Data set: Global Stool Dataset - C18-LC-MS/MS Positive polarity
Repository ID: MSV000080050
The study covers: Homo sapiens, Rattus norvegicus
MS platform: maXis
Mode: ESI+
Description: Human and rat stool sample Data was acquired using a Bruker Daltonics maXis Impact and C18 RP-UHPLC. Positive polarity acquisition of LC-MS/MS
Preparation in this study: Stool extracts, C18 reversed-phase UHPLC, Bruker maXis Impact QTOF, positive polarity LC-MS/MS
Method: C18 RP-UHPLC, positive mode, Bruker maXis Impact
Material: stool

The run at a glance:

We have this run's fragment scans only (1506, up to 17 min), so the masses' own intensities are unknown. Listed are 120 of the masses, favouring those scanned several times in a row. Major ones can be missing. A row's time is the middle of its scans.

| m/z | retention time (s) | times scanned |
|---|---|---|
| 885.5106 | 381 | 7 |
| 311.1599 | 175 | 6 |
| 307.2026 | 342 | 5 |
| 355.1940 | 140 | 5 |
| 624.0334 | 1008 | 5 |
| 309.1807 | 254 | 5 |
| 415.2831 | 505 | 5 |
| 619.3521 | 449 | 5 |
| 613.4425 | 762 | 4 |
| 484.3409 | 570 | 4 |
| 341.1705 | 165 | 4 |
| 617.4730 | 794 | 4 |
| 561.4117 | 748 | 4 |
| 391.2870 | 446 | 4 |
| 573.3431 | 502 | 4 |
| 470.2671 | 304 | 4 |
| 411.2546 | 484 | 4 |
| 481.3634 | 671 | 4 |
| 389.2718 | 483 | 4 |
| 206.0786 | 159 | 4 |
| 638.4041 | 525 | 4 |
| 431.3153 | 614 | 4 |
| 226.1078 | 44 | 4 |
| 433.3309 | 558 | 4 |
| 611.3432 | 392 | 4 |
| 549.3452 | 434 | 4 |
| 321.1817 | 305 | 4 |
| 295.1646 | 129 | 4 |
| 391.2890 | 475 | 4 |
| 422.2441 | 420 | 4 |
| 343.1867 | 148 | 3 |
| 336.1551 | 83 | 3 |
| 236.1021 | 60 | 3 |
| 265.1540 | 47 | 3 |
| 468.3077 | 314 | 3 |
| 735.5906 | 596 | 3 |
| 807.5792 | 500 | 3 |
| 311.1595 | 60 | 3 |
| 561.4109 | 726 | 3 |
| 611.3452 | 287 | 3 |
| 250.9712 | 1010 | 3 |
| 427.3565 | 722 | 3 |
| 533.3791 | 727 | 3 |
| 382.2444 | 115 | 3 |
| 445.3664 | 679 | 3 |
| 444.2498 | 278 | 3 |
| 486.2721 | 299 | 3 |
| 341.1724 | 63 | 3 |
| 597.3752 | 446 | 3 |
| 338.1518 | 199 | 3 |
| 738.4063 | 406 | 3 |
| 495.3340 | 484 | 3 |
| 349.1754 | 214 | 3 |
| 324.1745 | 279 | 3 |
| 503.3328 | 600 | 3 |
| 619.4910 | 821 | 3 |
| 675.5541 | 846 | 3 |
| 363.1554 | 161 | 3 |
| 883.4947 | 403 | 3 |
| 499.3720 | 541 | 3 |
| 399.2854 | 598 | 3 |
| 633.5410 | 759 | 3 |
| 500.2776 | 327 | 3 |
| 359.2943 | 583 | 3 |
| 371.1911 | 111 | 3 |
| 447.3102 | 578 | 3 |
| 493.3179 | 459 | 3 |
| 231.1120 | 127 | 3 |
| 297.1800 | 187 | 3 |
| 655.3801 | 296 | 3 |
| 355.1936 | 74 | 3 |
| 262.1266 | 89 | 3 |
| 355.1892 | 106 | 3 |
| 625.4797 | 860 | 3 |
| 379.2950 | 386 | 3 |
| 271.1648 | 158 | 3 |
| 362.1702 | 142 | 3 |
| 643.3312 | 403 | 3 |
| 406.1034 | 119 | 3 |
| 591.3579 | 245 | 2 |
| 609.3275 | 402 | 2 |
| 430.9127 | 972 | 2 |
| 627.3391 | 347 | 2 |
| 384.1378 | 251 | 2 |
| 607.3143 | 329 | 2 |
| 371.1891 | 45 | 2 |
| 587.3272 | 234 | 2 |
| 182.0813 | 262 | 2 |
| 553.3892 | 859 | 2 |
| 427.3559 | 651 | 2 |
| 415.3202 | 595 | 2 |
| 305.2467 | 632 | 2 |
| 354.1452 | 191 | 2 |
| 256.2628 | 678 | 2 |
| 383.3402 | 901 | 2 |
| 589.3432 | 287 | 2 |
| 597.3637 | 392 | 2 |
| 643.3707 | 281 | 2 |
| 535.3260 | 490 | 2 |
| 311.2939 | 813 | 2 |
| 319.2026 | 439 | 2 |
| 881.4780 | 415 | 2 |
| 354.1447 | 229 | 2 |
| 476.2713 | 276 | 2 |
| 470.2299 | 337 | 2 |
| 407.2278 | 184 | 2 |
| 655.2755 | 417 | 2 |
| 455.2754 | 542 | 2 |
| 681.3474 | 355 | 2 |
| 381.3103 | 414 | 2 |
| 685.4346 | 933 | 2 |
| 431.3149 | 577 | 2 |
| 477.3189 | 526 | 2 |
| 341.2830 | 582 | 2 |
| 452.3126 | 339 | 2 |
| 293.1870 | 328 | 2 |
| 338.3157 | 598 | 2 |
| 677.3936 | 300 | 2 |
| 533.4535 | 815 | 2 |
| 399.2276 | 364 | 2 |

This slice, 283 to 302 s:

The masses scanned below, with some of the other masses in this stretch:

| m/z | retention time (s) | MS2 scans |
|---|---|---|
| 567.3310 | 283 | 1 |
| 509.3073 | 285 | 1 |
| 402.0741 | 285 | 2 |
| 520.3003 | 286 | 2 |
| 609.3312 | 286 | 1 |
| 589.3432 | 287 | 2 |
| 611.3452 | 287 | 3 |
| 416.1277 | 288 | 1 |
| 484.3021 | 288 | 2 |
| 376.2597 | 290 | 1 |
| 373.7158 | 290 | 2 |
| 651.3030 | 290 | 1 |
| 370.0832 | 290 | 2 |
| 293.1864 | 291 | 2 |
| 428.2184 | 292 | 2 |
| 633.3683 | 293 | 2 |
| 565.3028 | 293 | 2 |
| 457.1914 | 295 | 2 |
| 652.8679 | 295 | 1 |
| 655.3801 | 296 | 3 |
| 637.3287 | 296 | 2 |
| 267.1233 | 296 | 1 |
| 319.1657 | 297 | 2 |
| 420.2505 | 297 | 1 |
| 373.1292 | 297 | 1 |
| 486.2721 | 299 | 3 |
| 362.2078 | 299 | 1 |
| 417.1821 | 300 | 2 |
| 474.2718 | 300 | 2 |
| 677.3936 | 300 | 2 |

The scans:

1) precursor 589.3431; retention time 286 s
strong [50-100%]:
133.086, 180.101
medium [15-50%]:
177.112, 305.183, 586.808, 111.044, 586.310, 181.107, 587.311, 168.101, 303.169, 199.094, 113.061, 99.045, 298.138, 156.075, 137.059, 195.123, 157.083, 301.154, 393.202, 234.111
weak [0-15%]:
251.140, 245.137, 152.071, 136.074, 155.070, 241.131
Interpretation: Small ions: 113.061 C6H9O2+. No formula scored well. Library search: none.

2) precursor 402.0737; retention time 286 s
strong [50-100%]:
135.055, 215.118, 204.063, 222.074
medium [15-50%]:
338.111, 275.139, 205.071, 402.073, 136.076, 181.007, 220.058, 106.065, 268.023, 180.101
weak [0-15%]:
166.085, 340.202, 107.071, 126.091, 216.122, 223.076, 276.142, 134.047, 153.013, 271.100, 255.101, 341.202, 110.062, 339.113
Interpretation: Tentatively Cc1c(OCC(F)(F)F)ccnc1CS(=O)(=O)c1nc2ccc(O)cc2[nH]1 (C16H14F3N3O4S, [M+H]+). Likely class: Benzimidazoles.
Annotated peaks:
  402.073 C16H15F3N3O4S+ (precursor)
  338.111 C16H15F3N3O2+ (loss of O2S)
  215.118 C13H15N2O+
  166.085 C9H12NO2+
  126.091 C7H12NO+
  110.062 C3H9FNO2+
Structure candidates for C16H14F3N3O4S [M+H]+, most likely first:
  Cc1c(OCC(F)(F)F)ccnc1CS(=O)(=O)c1nc2ccc(O)cc2[nH]1 67%
  Cc1c(OCC(F)(F)F)cc[n+]([O-])c1CS(=O)(=O)c1nc2ccccc2[nH]1 4%
  other 29%

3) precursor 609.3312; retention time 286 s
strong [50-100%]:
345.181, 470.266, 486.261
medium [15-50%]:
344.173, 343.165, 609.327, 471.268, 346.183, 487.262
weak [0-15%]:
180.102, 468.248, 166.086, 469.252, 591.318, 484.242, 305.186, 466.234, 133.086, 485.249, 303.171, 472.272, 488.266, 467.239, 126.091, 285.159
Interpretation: Tentative composition C33H45N4O7+.
Annotated peaks:
  609.327 C33H45N4O7+ (precursor)
  591.318 C33H43N4O6+ (loss of H2O)
  484.242 C26H34N3O6+
  469.252 C30H33N2O3+
  343.165 C19H23N2O4+
  166.086 C9H12NO2+

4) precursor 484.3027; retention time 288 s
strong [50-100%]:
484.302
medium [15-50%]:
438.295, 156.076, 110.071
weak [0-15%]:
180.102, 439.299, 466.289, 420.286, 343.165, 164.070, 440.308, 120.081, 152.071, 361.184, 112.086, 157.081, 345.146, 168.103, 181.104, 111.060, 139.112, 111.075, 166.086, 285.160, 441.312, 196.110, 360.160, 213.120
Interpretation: Precursor loses H2O to 466.289, CH2O2 to 438.295, CH2O2 + H2O to 420.286. Tentative formulas, best first: C24H42N3O7+, score 0.55. If right, neutral C24H41N3O7, [M+H]+. Assuming C24H42N3O7+: peaks explained: 466.289 C24H40N3O6+, 440.308 C23H42N3O5+, 438.295 C23H40N3O5+, 420.286 C23H38N3O4+, 196.110 C14H14N+, 168.103 C9H14NO2+, 166.086 C9H12NO2+, 164.070 C9H10NO2+, 156.076 C6H10N3O2+, 152.071 C8H10NO2+, 139.112 C9H15O+, 120.081 C8H10N+, 112.086 C5H10N3+, 110.071 C5H8N3+. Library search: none.

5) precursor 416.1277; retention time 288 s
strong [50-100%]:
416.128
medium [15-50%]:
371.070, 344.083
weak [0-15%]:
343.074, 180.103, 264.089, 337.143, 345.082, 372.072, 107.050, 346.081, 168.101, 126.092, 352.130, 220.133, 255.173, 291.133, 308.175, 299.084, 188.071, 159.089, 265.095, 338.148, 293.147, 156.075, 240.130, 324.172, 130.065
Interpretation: Precursor loses C2H7N to 371.070. Tentative formulas, best first: C20H22N3O5S+, score 0.59. If right, neutral C20H21N3O5S, [M+H]+. Assuming C20H22N3O5S+: peaks explained: 371.070 C18H15N2O5S+, 345.082 C18H17O5S+, 344.083 C20H14N3OS+, 343.074 C17H15N2O4S+, 324.172 C19H22N3O2+, 308.175 C19H22N3O+, 299.084 C16H15N2O2S+, 291.133 C15H19N2O4+, 220.133 C13H18NO2+, 188.071 C11H10NO2+, 168.101 C9H14NO2+, 130.065 C9H8N+, 126.092 C7H12NO+, 107.050 C7H7O+. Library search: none.

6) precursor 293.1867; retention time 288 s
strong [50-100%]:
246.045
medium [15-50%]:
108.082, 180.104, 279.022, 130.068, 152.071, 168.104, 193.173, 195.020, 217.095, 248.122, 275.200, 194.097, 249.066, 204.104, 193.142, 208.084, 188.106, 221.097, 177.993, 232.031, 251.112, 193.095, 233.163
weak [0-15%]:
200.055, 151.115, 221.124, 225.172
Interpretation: Precursor loses C2H4O2 to 233.163. Small ions: 108.082 C7H10N+. No formula scored well. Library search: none.

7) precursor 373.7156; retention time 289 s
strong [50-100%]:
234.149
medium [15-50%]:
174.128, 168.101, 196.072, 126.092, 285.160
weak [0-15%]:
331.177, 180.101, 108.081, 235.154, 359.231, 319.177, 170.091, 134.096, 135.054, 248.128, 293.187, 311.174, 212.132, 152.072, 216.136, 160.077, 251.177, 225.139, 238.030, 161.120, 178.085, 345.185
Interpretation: Small ions: 108.081 C7H10N+. No formula scored well. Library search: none.

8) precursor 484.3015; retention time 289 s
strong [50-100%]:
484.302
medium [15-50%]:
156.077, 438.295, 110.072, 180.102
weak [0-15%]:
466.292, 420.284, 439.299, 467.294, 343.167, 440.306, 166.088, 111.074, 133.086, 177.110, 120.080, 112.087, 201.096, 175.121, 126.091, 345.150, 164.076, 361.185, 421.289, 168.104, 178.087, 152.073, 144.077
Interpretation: Precursor loses H2O to 466.292, CH2O2 to 438.295, CH2O2 + H2O to 420.284. No formula scored well. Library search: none.

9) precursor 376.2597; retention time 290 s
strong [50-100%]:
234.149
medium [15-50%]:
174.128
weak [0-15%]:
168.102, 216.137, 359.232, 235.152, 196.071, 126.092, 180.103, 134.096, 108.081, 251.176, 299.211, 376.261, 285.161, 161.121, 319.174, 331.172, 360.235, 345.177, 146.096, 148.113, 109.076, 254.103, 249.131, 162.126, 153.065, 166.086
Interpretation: Ion C21H34N3O3+, likely [M+H]+ of C21H33N3O3; structure open.
Annotated peaks:
  376.261 C21H34N3O3+ (precursor)
  359.232 C21H31N2O3+ (loss of NH3)
  299.211 C19H27N2O+ (loss of C2H7NO2)
  251.176 C14H23N2O2+
  234.149 C14H20NO2+
  216.137 C14H18NO+
  196.071 C8H10N3O3+
  174.128 C12H16N+
  168.102 C9H14NO2+
  153.065 C7H9N2O2+
  148.113 C10H14N+
  146.096 C10H12N+
  134.096 C9H12N+
  126.092 C7H12NO+
  109.076 C6H9N2+
  108.081 C7H10N+

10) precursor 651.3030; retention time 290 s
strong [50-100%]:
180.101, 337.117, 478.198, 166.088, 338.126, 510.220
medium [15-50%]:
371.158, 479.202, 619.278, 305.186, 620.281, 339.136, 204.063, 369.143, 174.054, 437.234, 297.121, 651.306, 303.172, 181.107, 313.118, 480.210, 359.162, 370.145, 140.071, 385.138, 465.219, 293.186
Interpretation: Ion C34H43N4O9+, likely [M+H]+ of C34H42N4O9; structure open.
Annotated peaks:
  651.306 C34H43N4O9+ (precursor)
  619.278 C33H39N4O8+ (loss of CH4O)
  510.220 C27H32N3O7+
  465.219 C23H33N2O8+
  370.145 C24H20NO3+
  337.117 C19H17N2O4+
  313.118 C17H17N2O4+
  305.186 C17H25N2O3+
  293.186 C16H25N2O3+
  174.054 C10H8NO2+
  140.071 C7H10NO2+
Structure candidates for C34H42N4O9 [M+H]+, most likely first:
  COC(=O)C1C(=O)c2c([nH]c(CC3NC(=O)C(C)=C3CCO)c2C)C1c1[nH]c(CC2NC(=O)C(CCO)=C2C)c(C)c1CCC(=O)O (in silico) 17%
  other 83%

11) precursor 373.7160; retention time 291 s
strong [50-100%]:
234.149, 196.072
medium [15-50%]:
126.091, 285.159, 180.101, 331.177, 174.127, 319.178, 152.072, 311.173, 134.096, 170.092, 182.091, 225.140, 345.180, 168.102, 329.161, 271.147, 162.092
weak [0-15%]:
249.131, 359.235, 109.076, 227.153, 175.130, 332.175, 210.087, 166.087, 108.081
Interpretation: Small ions: 134.096 C9H12N+, 109.076 C6H9N2+, 108.081 C7H10N+. No formula scored well. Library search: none.

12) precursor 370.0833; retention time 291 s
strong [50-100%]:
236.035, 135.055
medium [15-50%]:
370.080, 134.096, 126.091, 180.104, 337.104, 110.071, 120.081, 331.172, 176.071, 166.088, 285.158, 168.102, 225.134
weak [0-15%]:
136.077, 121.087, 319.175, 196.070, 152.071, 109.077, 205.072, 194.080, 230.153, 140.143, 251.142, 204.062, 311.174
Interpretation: Tentative composition C16H15F3N3O2S+.
Annotated peaks:
  370.080 C16H15F3N3O2S+ (precursor)
  176.071 C10H10NO2+
  168.102 C9H14NO2+
  152.071 C8H10NO2+
  134.096 C9H12N+
  126.091 C7H12NO+

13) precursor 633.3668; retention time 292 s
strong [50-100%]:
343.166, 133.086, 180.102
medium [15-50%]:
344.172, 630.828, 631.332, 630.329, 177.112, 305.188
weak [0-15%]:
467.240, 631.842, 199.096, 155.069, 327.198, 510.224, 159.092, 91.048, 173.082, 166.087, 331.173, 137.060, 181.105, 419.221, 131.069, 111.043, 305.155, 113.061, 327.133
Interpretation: Small ions: 113.061 C6H9O2+. No formula scored well. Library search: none.

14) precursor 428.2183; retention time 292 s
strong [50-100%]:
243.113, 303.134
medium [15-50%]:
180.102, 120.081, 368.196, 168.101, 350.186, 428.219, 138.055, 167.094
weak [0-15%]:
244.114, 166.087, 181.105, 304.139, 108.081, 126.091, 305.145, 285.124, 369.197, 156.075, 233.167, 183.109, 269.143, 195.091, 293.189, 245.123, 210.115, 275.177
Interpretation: Precursor loses C2H4O2 to 368.196. Small ions: 120.081 C8H10N+, 108.081 C7H10N+. No formula scored well. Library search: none.

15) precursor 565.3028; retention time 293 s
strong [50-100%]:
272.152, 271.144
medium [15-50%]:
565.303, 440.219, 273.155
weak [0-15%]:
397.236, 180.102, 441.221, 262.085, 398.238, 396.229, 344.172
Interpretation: Tentative composition C31H41N4O6+.
Annotated peaks:
  565.303 C31H41N4O6+ (precursor)
  271.144 C16H19N2O2+
  262.085 C17H12NO2+

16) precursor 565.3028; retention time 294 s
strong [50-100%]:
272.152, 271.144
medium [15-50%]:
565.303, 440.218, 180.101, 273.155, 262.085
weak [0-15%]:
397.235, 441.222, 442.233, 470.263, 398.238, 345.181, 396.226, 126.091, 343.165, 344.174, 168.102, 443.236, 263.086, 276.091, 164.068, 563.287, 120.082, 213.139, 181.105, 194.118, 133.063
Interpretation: Tentative composition C31H41N4O6+.
Annotated peaks:
  565.303 C31H41N4O6+ (precursor)
  470.263 C26H36N3O5+ (loss of C5H5NO)
  271.144 C16H19N2O2+
  262.085 C17H12NO2+

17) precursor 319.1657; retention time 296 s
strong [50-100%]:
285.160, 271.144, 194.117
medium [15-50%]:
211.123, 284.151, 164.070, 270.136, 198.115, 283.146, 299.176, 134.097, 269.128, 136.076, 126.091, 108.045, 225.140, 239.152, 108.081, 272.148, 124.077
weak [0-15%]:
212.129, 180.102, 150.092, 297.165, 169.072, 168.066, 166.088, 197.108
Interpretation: Tentative composition C17H23N2O4+. This scan alone may not settle the call.
Annotated peaks:
  283.146 C17H19N2O2+ (loss of 2 H2O)
  271.144 C16H19N2O2+ (loss of CH4O2)
  269.128 C16H17N2O2+
  225.140 C15H17N2+ (loss of C2H6O4)
  211.123 C14H15N2+
  197.108 C13H13N2+
  194.117 C11H16NO2+
  168.066 C8H10NO3+
  166.088 C9H12NO2+
  164.070 C9H10NO2+
  150.092 C9H12NO+
  136.076 C8H10NO+
  134.097 C9H12N+
  126.091 C7H12NO+
  124.077 C7H10NO+
  108.081 C7H10N+
  108.045 C6H6NO+

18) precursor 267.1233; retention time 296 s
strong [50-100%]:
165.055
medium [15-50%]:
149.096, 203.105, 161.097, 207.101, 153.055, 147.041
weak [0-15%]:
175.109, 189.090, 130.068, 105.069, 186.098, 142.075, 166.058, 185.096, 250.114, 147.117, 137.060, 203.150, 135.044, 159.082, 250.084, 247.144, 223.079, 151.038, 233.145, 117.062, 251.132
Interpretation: Tentative composition C14H19O5+.
Annotated peaks:
  207.101 C12H15O3+ (loss of C2H4O2)
  203.105 C13H15O2+ (loss of CH2O2 + H2O)
  189.090 C12H13O2+ (loss of C2H6O3)
  185.096 C13H13O+
  165.055 C9H9O3+
  161.097 C11H13O+
  153.055 C8H9O3+
  151.038 C8H7O3+
  149.096 C10H13O+
  147.117 C11H15+
  137.060 C8H9O2+
  135.044 C8H7O2+
  105.069 C8H9+
Structure candidates for C14H18O5 [M+H]+, most likely first:
  6-(2,5-dimethoxyphenyl)-6-oxohexanoic acid, COc1ccc(OC)c(C(=O)CCCCC(=O)O)c1 10%
  6-(2,3-dimethoxyphenyl)-6-oxohexanoic acid, COc1cccc(C(=O)CCCCC(=O)O)c1OC 3%
  COc1c(CC=C(C)C)c(O)cc(O)c1CC(=O)O 3%
  other 84%

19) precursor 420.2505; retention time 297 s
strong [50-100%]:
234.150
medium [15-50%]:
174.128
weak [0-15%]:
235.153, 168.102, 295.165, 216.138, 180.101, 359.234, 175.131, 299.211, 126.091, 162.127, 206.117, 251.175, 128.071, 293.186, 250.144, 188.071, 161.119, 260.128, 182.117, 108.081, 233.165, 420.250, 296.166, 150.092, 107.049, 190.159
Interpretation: Tentative composition C22H34N3O5+.
Annotated peaks:
  420.250 C22H34N3O5+ (precursor)
  359.234 C21H31N2O3+ (loss of CH3NO2)
  299.211 C19H27N2O+
  295.165 C15H23N2O4+
  234.150 C14H20NO2+
  216.138 C14H18NO+
  174.128 C12H16N+
  168.102 C9H14NO2+
  162.127 C11H16N+
  126.091 C7H12NO+

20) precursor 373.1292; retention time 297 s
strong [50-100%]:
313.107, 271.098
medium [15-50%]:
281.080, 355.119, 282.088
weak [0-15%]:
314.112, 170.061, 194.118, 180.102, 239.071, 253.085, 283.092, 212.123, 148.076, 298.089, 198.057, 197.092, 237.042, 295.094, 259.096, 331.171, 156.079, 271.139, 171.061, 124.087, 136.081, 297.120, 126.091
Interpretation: Tentative composition C18H22NaO7+. This scan alone may not settle the call.
Annotated peaks:
  283.092 C15H16NaO4+ (loss of C3H6O3)
  271.098 C16H15O4+
  239.071 C15H11O3+
  197.092 C12H14NaO+
  171.061 C6H12NaO4+

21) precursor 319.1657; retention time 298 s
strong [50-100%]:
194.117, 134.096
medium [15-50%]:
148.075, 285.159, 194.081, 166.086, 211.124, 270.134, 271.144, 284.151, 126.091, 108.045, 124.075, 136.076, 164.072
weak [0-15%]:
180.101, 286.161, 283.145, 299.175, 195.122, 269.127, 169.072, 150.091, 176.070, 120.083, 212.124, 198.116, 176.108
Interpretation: Tentative composition C17H23N2O4+.
Annotated peaks:
  283.145 C17H19N2O2+ (loss of 2 H2O)
  271.144 C16H19N2O2+ (loss of CH4O2)
  269.127 C16H17N2O2+
  211.124 C14H15N2+
  194.117 C11H16NO2+
  194.081 C10H12NO3+
  176.108 C11H14NO+
  176.070 C10H10NO2+
  166.086 C9H12NO2+
  164.072 C9H10NO2+
  150.091 C9H12NO+
  148.075 C9H10NO+
  136.076 C8H10NO+
  134.096 C9H12N+
  126.091 C7H12NO+
  124.075 C7H10NO+
  108.045 C6H6NO+

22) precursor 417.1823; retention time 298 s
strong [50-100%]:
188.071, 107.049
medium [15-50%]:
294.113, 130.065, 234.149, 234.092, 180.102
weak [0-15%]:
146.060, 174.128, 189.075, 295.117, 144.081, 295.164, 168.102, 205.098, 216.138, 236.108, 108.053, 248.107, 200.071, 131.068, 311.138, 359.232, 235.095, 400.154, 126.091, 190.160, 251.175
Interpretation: Ion C25H25N2O4+, likely [M+H]+ of C25H24N2O4; structure open.
Annotated peaks:
  294.113 C18H16NO3+
  234.092 C16H12NO+
  205.098 C11H13N2O2+
  188.071 C11H10NO2+
  174.128 C12H16N+
  168.102 C9H14NO2+
  146.060 C9H8NO+
  144.081 C10H10N+
  130.065 C9H8N+
  107.049 C7H7O+

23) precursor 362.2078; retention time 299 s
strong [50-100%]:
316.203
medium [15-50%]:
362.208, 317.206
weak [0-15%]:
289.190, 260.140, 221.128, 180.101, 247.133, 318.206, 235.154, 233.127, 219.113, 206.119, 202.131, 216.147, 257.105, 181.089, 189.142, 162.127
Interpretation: Tentative composition C19H28N3O4+.
Annotated peaks:
  362.208 C19H28N3O4+ (precursor)
  316.203 C18H26N3O2+ (loss of CH2O2)
  289.190 C17H25N2O2+ (loss of C2H3NO2)
  260.140 C14H18N3O2+
  221.128 C12H17N2O2+

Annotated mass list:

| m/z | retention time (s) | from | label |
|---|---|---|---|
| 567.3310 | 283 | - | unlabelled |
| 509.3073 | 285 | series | probably an ethoxylated polymer, one of a series 44.026 Da apart in neutral mass |
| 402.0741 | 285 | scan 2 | tentatively Cc1c(OCC(F)(F)F)ccnc1CS(=O)(=O)c1nc2ccc(O)cc2[nH]1, C16H14F3N3O4S [M+H]+ |
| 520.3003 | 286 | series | probably an ethoxylated polymer, one of a series 44.026 Da apart in neutral mass |
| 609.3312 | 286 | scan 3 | tentatively C33H45N4O7+ |
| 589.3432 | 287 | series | probably an ethoxylated polymer, one of a series 44.026 Da apart in neutral mass |
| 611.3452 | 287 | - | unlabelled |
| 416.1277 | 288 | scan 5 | unlabelled |
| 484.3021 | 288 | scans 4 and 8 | unlabelled |
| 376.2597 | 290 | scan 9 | probably C21H33N3O3 [M+H]+ |
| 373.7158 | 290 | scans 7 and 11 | unlabelled |
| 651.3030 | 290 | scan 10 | probably C34H42N4O9 [M+H]+ |
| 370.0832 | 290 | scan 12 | tentatively C16H15F3N3O2S+ |
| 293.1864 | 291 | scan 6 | unlabelled |
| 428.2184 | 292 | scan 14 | unlabelled |
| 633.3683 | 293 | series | probably an ethoxylated polymer, one of a series 44.026 Da apart in neutral mass |
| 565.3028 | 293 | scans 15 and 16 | tentatively C31H41N4O6+ |
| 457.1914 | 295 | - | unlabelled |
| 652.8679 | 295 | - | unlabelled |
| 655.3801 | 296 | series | probably an ethoxylated polymer, one of a series 44.026 Da apart in neutral mass |
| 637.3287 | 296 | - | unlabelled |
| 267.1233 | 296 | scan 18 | tentatively C14H19O5+ |
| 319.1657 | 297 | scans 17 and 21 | tentatively C17H23N2O4+ |
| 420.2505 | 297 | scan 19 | tentatively C22H34N3O5+ |
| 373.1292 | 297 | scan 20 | tentatively C18H22NaO7+ |
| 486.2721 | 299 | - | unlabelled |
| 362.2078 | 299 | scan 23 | tentatively C19H28N3O4+ |
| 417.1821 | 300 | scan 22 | probably C25H24N2O4 [M+H]+ |
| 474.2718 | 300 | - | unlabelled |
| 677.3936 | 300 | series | probably an ethoxylated polymer, one of a series 44.026 Da apart in neutral mass |